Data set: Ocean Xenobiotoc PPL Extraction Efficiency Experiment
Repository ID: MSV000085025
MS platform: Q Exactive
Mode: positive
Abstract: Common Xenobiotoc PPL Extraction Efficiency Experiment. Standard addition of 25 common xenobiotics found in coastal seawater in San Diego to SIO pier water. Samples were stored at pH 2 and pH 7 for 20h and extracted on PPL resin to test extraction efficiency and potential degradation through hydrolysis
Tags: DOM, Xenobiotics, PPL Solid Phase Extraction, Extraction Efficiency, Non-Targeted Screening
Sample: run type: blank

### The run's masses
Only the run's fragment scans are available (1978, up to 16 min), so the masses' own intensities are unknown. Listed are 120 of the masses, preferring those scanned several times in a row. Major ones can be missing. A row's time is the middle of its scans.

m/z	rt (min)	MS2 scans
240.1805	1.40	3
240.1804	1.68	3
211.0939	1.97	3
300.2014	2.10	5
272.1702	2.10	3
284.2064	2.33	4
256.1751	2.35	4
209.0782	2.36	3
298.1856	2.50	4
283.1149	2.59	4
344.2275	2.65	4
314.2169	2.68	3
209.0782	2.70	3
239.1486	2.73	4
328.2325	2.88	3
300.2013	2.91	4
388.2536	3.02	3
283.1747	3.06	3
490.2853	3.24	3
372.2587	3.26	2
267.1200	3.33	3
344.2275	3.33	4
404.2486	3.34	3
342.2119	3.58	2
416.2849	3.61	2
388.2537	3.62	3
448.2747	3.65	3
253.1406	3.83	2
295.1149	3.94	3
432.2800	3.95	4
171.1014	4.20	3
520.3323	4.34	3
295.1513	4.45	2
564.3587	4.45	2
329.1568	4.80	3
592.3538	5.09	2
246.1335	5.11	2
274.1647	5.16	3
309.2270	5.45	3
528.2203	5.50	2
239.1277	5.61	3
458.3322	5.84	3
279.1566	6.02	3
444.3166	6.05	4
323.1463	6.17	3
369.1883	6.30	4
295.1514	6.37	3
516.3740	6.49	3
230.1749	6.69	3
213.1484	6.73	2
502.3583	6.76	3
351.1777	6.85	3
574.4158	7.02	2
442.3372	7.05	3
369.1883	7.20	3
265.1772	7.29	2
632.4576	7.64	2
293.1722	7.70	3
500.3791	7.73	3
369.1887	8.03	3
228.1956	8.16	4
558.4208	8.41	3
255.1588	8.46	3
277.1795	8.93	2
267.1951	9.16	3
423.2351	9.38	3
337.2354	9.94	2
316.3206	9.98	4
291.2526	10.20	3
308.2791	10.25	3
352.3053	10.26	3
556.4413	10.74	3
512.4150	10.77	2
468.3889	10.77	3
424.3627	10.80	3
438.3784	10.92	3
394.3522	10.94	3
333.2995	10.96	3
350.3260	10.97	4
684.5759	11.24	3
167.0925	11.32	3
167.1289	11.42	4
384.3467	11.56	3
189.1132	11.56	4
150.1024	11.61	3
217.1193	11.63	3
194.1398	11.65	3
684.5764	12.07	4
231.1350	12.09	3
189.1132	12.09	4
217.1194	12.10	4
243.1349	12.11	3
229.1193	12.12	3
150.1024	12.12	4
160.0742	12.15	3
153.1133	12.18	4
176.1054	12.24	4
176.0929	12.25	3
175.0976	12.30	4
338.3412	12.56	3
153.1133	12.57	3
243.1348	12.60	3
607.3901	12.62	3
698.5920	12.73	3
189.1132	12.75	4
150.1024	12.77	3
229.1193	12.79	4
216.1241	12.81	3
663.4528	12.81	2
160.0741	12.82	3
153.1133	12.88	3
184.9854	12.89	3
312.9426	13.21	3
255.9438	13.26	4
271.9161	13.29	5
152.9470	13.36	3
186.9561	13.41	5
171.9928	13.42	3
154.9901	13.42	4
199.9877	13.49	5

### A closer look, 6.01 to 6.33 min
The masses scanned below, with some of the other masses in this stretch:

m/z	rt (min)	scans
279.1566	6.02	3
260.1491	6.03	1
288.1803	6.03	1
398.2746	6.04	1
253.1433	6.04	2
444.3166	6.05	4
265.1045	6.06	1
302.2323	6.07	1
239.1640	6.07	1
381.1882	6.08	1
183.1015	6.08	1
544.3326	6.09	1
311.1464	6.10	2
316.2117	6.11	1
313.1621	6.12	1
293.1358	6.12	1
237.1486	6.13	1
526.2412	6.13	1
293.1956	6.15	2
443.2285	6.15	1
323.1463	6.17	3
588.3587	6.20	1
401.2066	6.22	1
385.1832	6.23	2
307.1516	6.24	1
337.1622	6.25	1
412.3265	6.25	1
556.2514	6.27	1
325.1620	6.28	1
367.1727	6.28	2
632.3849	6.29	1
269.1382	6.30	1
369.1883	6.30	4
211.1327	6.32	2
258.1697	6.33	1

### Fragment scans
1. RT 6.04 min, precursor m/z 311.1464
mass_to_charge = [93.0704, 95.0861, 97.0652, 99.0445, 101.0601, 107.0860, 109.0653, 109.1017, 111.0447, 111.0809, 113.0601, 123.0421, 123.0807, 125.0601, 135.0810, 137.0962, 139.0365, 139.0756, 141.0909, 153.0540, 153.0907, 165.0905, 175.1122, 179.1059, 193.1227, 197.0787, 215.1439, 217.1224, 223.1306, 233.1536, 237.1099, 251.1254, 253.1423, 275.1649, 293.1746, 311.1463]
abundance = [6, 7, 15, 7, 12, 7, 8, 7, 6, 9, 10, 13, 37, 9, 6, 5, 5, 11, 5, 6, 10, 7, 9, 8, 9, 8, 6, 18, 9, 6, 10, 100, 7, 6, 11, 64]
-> Tentative composition C14H24NaO6+. The call may need more than this one scan.
Peak formulas, by exact mass:
- 93.0704 C7H9+
- 95.0861 C7H11+
- 97.0652 C6H9O+
- 99.0445 C5H7O2+
- 101.0601 C5H9O2+
- 107.0860 C8H11+
- 109.0653 C7H9O+
- 109.1017 C8H13+
- 111.0447 C6H7O2+
- 111.0809 C7H11O+
- 113.0601 C6H9O2+
- 123.0421 C5H8NaO2+
- 125.0601 C7H9O2+
- 135.0810 C9H11O+
- 137.0962 C9H13O+
- 139.0365 C5H8NaO3+
- 139.0756 C8H11O2+
- 141.0909 C8H13O2+
- 153.0540 C8H9O3+
- 153.0907 C9H13O2+
- 165.0905 C10H13O2+
- 175.1122 C12H15O+
- 193.1227 C12H17O2+
- 197.0787 C8H14NaO4+
- 217.1224 C14H17O2+
- 223.1306 C11H20NaO3+ (C3H4O3 lost)
- 237.1099 C11H18NaO4+ (C3H6O2 lost)
- 251.1254 C12H20NaO4+ (C2H4O2 lost)
- 253.1423 C12H22NaO4+ (C2H2O2 lost)
- 311.1463 precursor

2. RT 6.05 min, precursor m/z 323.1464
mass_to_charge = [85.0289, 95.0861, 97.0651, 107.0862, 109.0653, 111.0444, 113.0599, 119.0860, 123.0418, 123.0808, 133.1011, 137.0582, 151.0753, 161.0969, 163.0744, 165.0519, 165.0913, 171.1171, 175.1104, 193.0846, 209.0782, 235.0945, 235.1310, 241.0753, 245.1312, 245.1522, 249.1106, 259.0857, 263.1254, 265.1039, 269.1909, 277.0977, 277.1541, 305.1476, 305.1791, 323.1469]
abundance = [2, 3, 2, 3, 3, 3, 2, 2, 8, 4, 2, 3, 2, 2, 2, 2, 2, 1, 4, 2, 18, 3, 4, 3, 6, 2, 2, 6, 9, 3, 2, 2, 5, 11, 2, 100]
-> Ion C15H24NaO6+, likely [M+Na]+ of C15H24O6; structure open.
Peak formulas, by exact mass:
- 85.0289 C4H5O2+
- 95.0861 C7H11+
- 97.0651 C6H9O+
- 107.0862 C8H11+
- 109.0653 C7H9O+
- 111.0444 C6H7O2+
- 113.0599 C6H9O2+
- 119.0860 C9H11+
- 123.0418 C5H8NaO2+
- 133.1011 C10H13+
- 137.0582 C6H10NaO2+
- 151.0753 C9H11O2+
- 161.0969 C11H13O+
- 165.0519 C7H10NaO3+
- 165.0913 C10H13O2+
- 171.1171 C13H15+
- 175.1104 C10H16NaO+
- 193.0846 C9H14NaO3+
- 209.0782 C9H14NaO4+
- 235.0945 C11H16NaO4+ (C4H8O2 lost)
- 235.1310 C12H20NaO3+ (C3H4O3 lost)
- 245.1522 C14H22NaO2+ (CH2O4 lost)
- 249.1106 C12H18NaO4+ (C3H6O2 lost)
- 263.1254 C13H20NaO4+ (C2H4O2 lost)
- 323.1469 precursor

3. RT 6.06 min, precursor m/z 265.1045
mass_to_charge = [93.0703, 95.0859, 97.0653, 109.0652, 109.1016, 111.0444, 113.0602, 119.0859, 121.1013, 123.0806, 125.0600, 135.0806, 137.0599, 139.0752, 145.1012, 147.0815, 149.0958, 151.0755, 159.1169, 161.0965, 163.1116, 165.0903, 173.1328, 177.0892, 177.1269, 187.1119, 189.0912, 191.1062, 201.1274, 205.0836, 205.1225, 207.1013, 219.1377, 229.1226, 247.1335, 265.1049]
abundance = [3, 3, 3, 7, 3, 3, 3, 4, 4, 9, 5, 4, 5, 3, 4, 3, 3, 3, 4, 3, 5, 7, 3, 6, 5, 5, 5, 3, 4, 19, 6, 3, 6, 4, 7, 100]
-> Ion C12H18NaO5+, likely [M+Na]+ of C12H18O5; structure open.
Peak formulas, by exact mass:
- 93.0703 C7H9+
- 95.0859 C7H11+
- 97.0653 C6H9O+
- 109.0652 C7H9O+
- 109.1016 C8H13+
- 111.0444 C6H7O2+
- 113.0602 C6H9O2+
- 119.0859 C9H11+
- 121.1013 C9H13+
- 125.0600 C7H9O2+
- 135.0806 C9H11O+
- 137.0599 C8H9O2+
- 139.0752 C8H11O2+
- 145.1012 C11H13+
- 147.0815 C10H11O+
- 149.0958 C10H13O+
- 151.0755 C9H11O2+
- 161.0965 C11H13O+
- 163.1116 C11H15O+
- 177.0892 C9H14NaO2+ (C3H4O3 lost)
- 189.0912 C12H13O2+
- 205.0836 C10H14NaO3+ (C2H4O2 lost)
- 207.1013 C12H15O3+
- 265.1049 precursor

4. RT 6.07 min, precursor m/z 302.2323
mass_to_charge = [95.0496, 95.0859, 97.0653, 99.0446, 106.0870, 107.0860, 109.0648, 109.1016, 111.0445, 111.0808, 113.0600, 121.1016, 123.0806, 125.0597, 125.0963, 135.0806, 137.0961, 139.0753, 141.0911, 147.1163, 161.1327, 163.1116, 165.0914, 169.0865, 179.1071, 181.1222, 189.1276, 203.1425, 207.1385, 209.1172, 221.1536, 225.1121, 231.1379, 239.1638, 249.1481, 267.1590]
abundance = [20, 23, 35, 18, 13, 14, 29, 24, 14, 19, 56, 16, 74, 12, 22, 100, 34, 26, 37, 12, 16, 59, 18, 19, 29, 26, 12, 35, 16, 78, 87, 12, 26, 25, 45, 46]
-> Tentative composition C16H32NO4+.
Peak formulas, by exact mass:
- 95.0496 C6H7O+
- 95.0859 C7H11+
- 97.0653 C6H9O+
- 99.0446 C5H7O2+
- 107.0860 C8H11+
- 109.0648 C7H9O+
- 109.1016 C8H13+
- 111.0445 C6H7O2+
- 111.0808 C7H11O+
- 113.0600 C6H9O2+
- 121.1016 C9H13+
- 125.0597 C7H9O2+
- 125.0963 C8H13O+
- 135.0806 C9H11O+
- 137.0961 C9H13O+
- 139.0753 C8H11O2+
- 141.0911 C8H13O2+
- 147.1163 C11H15+
- 161.1327 C12H17+
- 163.1116 C11H15O+
- 165.0914 C10H13O2+
- 189.1276 C13H17O+
- 207.1385 C13H19O2+
- 221.1536 C14H21O2+
- 239.1638 C14H23O3+

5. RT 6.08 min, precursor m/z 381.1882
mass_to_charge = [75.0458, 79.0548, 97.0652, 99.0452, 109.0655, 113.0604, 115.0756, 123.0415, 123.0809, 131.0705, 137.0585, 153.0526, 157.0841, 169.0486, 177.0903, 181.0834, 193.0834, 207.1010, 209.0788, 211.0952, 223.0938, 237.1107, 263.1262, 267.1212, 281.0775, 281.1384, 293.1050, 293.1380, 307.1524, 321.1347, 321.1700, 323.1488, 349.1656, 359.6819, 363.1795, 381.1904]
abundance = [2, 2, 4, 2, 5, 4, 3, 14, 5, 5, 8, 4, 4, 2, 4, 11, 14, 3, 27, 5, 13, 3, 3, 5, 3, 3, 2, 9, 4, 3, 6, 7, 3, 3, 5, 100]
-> Tentative composition C18H30NaO7+.
Peak formulas, by exact mass:
- 79.0548 C6H7+
- 97.0652 C6H9O+
- 99.0452 C5H7O2+
- 109.0655 C7H9O+
- 113.0604 C6H9O2+
- 115.0756 C6H11O2+
- 123.0415 C5H8NaO2+
- 131.0705 C6H11O3+
- 137.0585 C6H10NaO2+
- 153.0526 C6H10NaO3+
- 157.0841 C6H14NaO3+
- 169.0486 C6H10NaO4+
- 181.0834 C8H14NaO3+
- 193.0834 C9H14NaO3+
- 209.0788 C9H14NaO4+
- 211.0952 C9H16NaO4+
- 223.0938 C10H16NaO4+
- 237.1107 C11H18NaO4+
- 263.1262 C13H20NaO4+
- 267.1212 C12H20NaO5+
- 281.1384 C15H21O5+
- 293.1380 C16H21O5+
- 307.1524 C15H24NaO5+ (C3H6O2 lost)
- 321.1700 C18H25O5+
- 363.1795 C18H28NaO6+ (H2O lost)
- 381.1904 precursor

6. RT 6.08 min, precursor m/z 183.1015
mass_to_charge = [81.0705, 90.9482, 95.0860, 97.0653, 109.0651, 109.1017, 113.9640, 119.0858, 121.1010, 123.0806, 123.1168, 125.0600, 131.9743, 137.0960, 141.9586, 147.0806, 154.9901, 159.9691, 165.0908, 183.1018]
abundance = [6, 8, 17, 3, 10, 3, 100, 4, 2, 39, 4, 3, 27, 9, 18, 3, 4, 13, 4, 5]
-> Ion C10H15O3+, likely [M+H]+ of C10H14O3; structure open. Some main peaks are unassigned, so the spectrum may be mixed.

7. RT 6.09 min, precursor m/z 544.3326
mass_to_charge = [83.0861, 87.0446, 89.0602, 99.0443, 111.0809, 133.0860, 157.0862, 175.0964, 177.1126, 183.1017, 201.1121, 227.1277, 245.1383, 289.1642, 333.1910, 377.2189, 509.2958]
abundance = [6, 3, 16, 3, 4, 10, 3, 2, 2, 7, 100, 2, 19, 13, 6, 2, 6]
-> [M+NH4]+ of C24H46O12; best candidate, uncertain: O=C(CCCCCCC(=O)OCCOCCOCCOCCO)OCCOCCOCCOCCO.
Possible structures for C24H46O12 [M+NH4]+ (probability):
- O=C(CCCCCCC(=O)OCCOCCOCCOCCO)OCCOCCOCCOCCO, p=62%
- not listed, p=38%
Peak formulas, by exact mass:
- 83.0861 C6H11+
- 89.0602 C4H9O2+
- 111.0809 C7H11O+
- 133.0860 C6H13O3+
- 183.1017 C10H15O3+
- 201.1121 C10H17O4+
- 245.1383 C12H21O5+
- 289.1642 C14H25O6+
- 509.2958 C24H45O11+ (H2O + NH3 lost)

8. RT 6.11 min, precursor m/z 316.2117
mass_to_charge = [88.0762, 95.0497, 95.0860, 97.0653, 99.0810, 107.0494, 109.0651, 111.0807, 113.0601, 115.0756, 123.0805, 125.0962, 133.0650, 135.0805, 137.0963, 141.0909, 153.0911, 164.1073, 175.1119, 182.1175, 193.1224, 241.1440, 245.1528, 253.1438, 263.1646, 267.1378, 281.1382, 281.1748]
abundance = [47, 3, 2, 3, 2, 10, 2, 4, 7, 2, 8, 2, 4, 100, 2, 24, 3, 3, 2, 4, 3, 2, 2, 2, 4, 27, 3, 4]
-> Tentative composition C16H30NO5+.
Peak formulas, by exact mass:
- 107.0494 C7H7O+
- 111.0807 C7H11O+
- 113.0601 C6H9O2+
- 135.0805 C9H11O+
- 141.0909 C8H13O2+
- 182.1175 C10H16NO2+
- 263.1646 C16H23O3+ (2 H2O + NH3 lost)

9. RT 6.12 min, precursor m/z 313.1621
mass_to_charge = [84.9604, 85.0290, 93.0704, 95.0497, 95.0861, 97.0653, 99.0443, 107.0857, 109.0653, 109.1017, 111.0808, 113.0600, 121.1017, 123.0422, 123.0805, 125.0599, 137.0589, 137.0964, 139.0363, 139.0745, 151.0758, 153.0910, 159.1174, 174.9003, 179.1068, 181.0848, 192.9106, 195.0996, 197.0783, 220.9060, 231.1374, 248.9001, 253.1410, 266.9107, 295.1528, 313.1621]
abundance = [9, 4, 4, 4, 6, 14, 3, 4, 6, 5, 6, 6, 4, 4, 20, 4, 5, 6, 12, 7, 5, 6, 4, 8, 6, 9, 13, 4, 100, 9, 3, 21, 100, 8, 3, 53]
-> Ion C14H26NaO6+, likely [M+Na]+ of C14H26O6; structure open.
Peak formulas, by exact mass:
- 93.0704 C7H9+
- 95.0861 C7H11+
- 97.0653 C6H9O+
- 107.0857 C8H11+
- 109.0653 C7H9O+
- 109.1017 C8H13+
- 111.0808 C7H11O+
- 113.0600 C6H9O2+
- 137.0964 C9H13O+
- 139.0363 C5H8NaO3+
- 151.0758 C9H11O2+
- 153.0910 C9H13O2+
- 159.1174 C12H15+
- 179.1068 C11H15O2+
- 181.0848 C8H14NaO3+
- 197.0783 C8H14NaO4+
- 253.1410 C12H22NaO4+ (C2H4O2 lost)
- 313.1621 precursor

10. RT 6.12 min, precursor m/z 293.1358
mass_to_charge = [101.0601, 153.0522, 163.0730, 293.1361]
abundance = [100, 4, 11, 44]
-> Tentative composition C14H22NaO5+.
Peak formulas, by exact mass:
- 101.0601 C5H9O2+
- 163.0730 C8H12NaO2+
- 293.1361 precursor

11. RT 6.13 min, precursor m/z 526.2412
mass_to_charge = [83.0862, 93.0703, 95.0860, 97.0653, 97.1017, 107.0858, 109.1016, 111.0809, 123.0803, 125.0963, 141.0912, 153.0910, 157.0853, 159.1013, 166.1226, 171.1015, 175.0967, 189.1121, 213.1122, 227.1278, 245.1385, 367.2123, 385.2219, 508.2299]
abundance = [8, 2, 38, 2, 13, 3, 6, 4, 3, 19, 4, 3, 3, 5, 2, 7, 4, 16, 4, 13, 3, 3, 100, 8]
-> Tentative formulas, best first: C29H36NO8+ 0.54; C27H37NNaO8+ 0.12. Under C29H36NO8+: assigned ions: 227.1278 C12H19O4+, 189.1121 C9H17O4+, 175.0967 C8H15O4+, 171.1015 C9H15O3+, 159.1013 C8H15O3+, 141.0912 C8H13O2+, 125.0963 C8H13O+, 111.0809 C7H11O+, 109.1016 C8H13+, 97.1017 C7H13+, 95.0860 C7H11+, 83.0862 C6H11+.

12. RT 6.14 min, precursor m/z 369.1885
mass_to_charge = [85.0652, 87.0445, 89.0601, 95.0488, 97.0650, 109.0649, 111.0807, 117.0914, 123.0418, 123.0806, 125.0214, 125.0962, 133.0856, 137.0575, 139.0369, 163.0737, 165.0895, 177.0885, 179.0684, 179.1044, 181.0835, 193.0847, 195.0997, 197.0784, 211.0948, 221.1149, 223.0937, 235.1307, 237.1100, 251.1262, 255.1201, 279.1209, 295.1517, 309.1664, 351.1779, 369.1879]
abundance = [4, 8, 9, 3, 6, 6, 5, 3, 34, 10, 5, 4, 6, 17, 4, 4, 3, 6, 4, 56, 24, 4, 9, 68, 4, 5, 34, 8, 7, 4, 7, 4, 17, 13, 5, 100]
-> Ion C17H30NaO7+, likely [M+Na]+ of C17H30O7; structure open.
Peak formulas, by exact mass:
- 85.0652 C5H9O+
- 87.0445 C4H7O2+
- 89.0601 C4H9O2+
- 95.0488 C6H7O+
- 97.0650 C6H9O+
- 109.0649 C7H9O+
- 111.0807 C7H11O+
- 117.0914 C6H13O2+
- 123.0418 C5H8NaO2+
- 125.0214 C4H6NaO3+
- 125.0962 C8H13O+
- 133.0856 C6H13O3+
- 137.0575 C6H10NaO2+
- 139.0369 C5H8NaO3+
- 163.0737 C8H12NaO2+
- 165.0895 C8H14NaO2+
- 177.0885 C9H14NaO2+
- 179.0684 C8H12NaO3+
- 179.1044 C9H16NaO2+
- 181.0835 C8H14NaO3+
- 193.0847 C9H14NaO3+
- 195.0997 C9H16NaO3+
- 197.0784 C8H14NaO4+
- 211.0948 C9H16NaO4+
- 221.1149 C11H18NaO3+
- 223.0937 C10H16NaO4+
- 235.1307 C12H20NaO3+
- 237.1100 C11H18NaO4+
- 251.1262 C12H20NaO4+
- 255.1201 C11H20NaO5+
- 279.1209 C13H20NaO5+ (C4H10O2 lost)
- 295.1517 C14H24NaO5+ (C3H6O2 lost)
- 351.1779 C17H28NaO6+ (H2O lost)
- 369.1879 precursor

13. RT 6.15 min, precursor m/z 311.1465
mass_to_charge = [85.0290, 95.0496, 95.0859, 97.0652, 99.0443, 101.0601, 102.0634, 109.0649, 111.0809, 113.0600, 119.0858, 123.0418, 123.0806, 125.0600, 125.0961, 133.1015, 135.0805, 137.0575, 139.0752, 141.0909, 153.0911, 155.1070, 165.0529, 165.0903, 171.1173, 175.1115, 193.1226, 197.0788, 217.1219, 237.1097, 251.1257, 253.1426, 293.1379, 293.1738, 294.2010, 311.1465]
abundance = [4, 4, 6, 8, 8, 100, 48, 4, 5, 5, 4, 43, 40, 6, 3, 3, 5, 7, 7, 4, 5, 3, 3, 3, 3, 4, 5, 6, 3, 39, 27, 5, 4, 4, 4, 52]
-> Tentative composition C14H24NaO6+. The call may need more than this one scan.
Peak formulas, by exact mass:
- 95.0859 C7H11+
- 97.0652 C6H9O+
- 99.0443 C5H7O2+
- 101.0601 C5H9O2+
- 109.0649 C7H9O+
- 111.0809 C7H11O+
- 113.0600 C6H9O2+
- 123.0418 C5H8NaO2+
- 125.0600 C7H9O2+
- 135.0805 C9H11O+
- 137.0575 C6H10NaO2+
- 139.0752 C8H11O2+
- 153.0911 C9H13O2+
- 193.1226 C12H17O2+
- 197.0788 C8H14NaO4+
- 237.1097 C11H18NaO4+ (C3H6O2 lost)
- 251.1257 C12H20NaO4+ (C2H4O2 lost)
- 253.1426 C12H22NaO4+ (C2H2O2 lost)
- 311.1465 precursor

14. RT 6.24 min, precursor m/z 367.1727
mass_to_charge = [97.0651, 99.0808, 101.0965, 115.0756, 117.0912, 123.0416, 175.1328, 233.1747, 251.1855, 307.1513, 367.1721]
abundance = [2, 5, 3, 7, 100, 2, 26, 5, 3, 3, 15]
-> Tentative composition C19H27O7+.
Peak formulas, by exact mass:
- 99.0808 C6H11O+
- 115.0756 C6H11O2+
- 117.0912 C6H13O2+
- 175.1328 C9H19O3+
- 367.1721 precursor

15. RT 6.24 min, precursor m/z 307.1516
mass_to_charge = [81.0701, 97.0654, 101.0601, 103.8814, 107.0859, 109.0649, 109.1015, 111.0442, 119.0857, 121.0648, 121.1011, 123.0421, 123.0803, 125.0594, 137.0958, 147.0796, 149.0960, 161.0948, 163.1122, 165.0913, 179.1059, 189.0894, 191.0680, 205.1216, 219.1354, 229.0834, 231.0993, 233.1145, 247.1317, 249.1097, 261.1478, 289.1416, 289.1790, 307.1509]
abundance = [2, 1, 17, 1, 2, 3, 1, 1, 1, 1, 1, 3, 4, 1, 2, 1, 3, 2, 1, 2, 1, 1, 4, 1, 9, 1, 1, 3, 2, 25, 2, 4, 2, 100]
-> Ion C15H24NaO5+, likely [M+Na]+ of C15H24O5; structure open.
Peak formulas, by exact mass:
- 81.0701 C6H9+
- 97.0654 C6H9O+
- 101.0601 C5H9O2+
- 107.0859 C8H11+
- 109.0649 C7H9O+
- 109.1015 C8H13+
- 111.0442 C6H7O2+
- 119.0857 C9H11+
- 121.0648 C8H9O+
- 121.1011 C9H13+
- 123.0421 C5H8NaO2+
- 125.0594 C7H9O2+
- 137.0958 C9H13O+
- 149.0960 C10H13O+
- 161.0948 C9H14NaO+
- 163.1122 C11H15O+
- 165.0913 C10H13O2+
- 189.0894 C10H14NaO2+
- 191.0680 C9H12NaO3+
- 219.1354 C12H20NaO2+ (C3H4O3 lost)
- 231.0993 C12H16NaO3+ (C3H8O2 lost)
- 233.1145 C12H18NaO3+ (C3H6O2 lost)
- 247.1317 C13H20NaO3+ (C2H4O2 lost)
- 249.1097 C12H18NaO4+ (C3H6O lost)
- 261.1478 C14H22NaO3+ (CH2O2 lost)
- 289.1416 C15H22NaO4+ (H2O lost)
- 307.1509 precursor

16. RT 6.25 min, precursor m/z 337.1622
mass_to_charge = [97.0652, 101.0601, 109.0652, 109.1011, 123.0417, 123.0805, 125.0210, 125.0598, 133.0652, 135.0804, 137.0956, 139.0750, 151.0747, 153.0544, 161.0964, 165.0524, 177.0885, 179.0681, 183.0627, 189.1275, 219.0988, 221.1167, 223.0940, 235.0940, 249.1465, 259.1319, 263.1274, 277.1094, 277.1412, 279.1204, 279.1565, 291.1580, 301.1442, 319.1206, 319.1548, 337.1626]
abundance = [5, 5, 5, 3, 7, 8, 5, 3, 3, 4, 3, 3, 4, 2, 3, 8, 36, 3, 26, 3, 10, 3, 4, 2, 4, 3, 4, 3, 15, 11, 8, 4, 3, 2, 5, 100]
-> Ion C16H26NaO6+, likely [M+Na]+ of C16H26O6; structure open.
Peak formulas, by exact mass:
- 97.0652 C6H9O+
- 101.0601 C5H9O2+
- 109.0652 C7H9O+
- 109.1011 C8H13+
- 123.0417 C5H8NaO2+
- 125.0210 C4H6NaO3+
- 125.0598 C7H9O2+
- 133.0652 C9H9O+
- 135.0804 C9H11O+
- 137.0956 C9H13O+
- 139.0750 C8H11O2+
- 153.0544 C8H9O3+
- 161.0964 C11H13O+
- 165.0524 C7H10NaO3+
- 177.0885 C9H14NaO2+
- 179.0681 C8H12NaO3+
- 183.0627 C7H12NaO4+
- 189.1275 C13H17O+
- 219.0988 C11H16NaO3+
- 223.0940 C10H16NaO4+
- 235.0940 C11H16NaO4+
- 249.1465 C13H22NaO3+ (C3H4O3 lost)
- 259.1319 C14H20NaO3+ (C2H6O3 lost)
- 277.1412 C14H22NaO4+ (C2H4O2 lost)
- 279.1204 C13H20NaO5+ (C3H6O lost)
- 279.1565 C14H24NaO4+ (C2H2O2 lost)
- 291.1580 C15H24NaO4+ (CH2O2 lost)
- 337.1626 precursor

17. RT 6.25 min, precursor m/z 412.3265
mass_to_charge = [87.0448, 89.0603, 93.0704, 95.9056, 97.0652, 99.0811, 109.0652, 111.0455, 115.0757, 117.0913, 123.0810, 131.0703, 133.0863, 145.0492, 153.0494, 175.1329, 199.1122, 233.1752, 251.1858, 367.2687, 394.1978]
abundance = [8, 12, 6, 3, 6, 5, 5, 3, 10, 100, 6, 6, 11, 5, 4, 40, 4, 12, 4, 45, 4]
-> Tentative composition C20H46NO7+.
Possible structures for C20H42O7 [M+NH4]+ (probability):
- CCOCC(C)OCC(C)OCC(C)OCC(C)OCC(C)OCC(C)O, p=32%
- CCOC(C)COC(C)COC(C)COC(C)COC(C)COC(C)CO, p=15%
- not listed, p=53%
Peak formulas, by exact mass:
- 87.0448 C4H7O2+
- 89.0603 C4H9O2+
- 93.0704 C7H9+
- 97.0652 C6H9O+
- 99.0811 C6H11O+
- 109.0652 C7H9O+
- 115.0757 C6H11O2+
- 117.0913 C6H13O2+
- 131.0703 C6H11O3+
- 133.0863 C6H13O3+
- 145.0492 C6H9O4+
- 175.1329 C9H19O3+
- 251.1858 C12H27O5+
- 367.2687 C18H39O7+ (C2H7N lost)

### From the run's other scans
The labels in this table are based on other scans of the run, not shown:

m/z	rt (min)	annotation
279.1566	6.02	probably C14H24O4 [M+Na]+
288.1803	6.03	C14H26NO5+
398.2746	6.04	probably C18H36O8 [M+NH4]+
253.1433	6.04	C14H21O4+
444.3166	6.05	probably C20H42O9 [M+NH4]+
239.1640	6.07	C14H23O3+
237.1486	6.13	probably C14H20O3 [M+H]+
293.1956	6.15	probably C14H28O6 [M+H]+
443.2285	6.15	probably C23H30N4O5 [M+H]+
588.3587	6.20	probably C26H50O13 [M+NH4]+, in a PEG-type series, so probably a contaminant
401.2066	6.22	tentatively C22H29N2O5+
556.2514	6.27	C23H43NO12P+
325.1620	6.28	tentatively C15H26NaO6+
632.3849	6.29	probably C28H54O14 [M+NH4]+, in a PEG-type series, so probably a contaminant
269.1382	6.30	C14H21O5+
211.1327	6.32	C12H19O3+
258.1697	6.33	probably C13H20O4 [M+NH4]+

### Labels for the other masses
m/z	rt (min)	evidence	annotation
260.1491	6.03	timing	probably [M+NH4]+ of the molecule that gives 265.1045 (C12H18O5)
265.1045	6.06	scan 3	probably C12H18O5 [M+Na]+
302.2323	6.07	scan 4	tentatively C16H32NO4+
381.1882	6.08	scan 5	tentatively C18H30NaO7+
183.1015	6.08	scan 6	probably C10H14O3 [M+H]+ (the spectrum may be mixed)
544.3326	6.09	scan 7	tentatively O=C(CCCCCCC(=O)OCCOCCOCCOCCO)OCCOCCOCCOCCO, C24H46O12 [M+NH4]+, usually a lab contaminant
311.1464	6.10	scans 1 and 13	tentatively C14H24NaO6+
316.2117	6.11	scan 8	tentatively C16H30NO5+
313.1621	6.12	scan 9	probably C14H26O6 [M+Na]+
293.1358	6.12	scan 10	tentatively C14H22NaO5+
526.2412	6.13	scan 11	not assigned
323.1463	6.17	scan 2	probably C15H24O6 [M+Na]+
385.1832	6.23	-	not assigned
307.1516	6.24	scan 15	probably C15H24O5 [M+Na]+
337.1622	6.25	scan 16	probably C16H26O6 [M+Na]+
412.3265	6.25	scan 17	tentatively C20H46NO7+
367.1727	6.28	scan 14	tentatively C19H27O7+
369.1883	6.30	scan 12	probably C17H30O7 [M+Na]+

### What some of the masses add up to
- At 6.06 min, 2 masses probably come from one molecule, C12H18O5: 265.1045 [M+Na]+ and 260.1491 [M+NH4]+.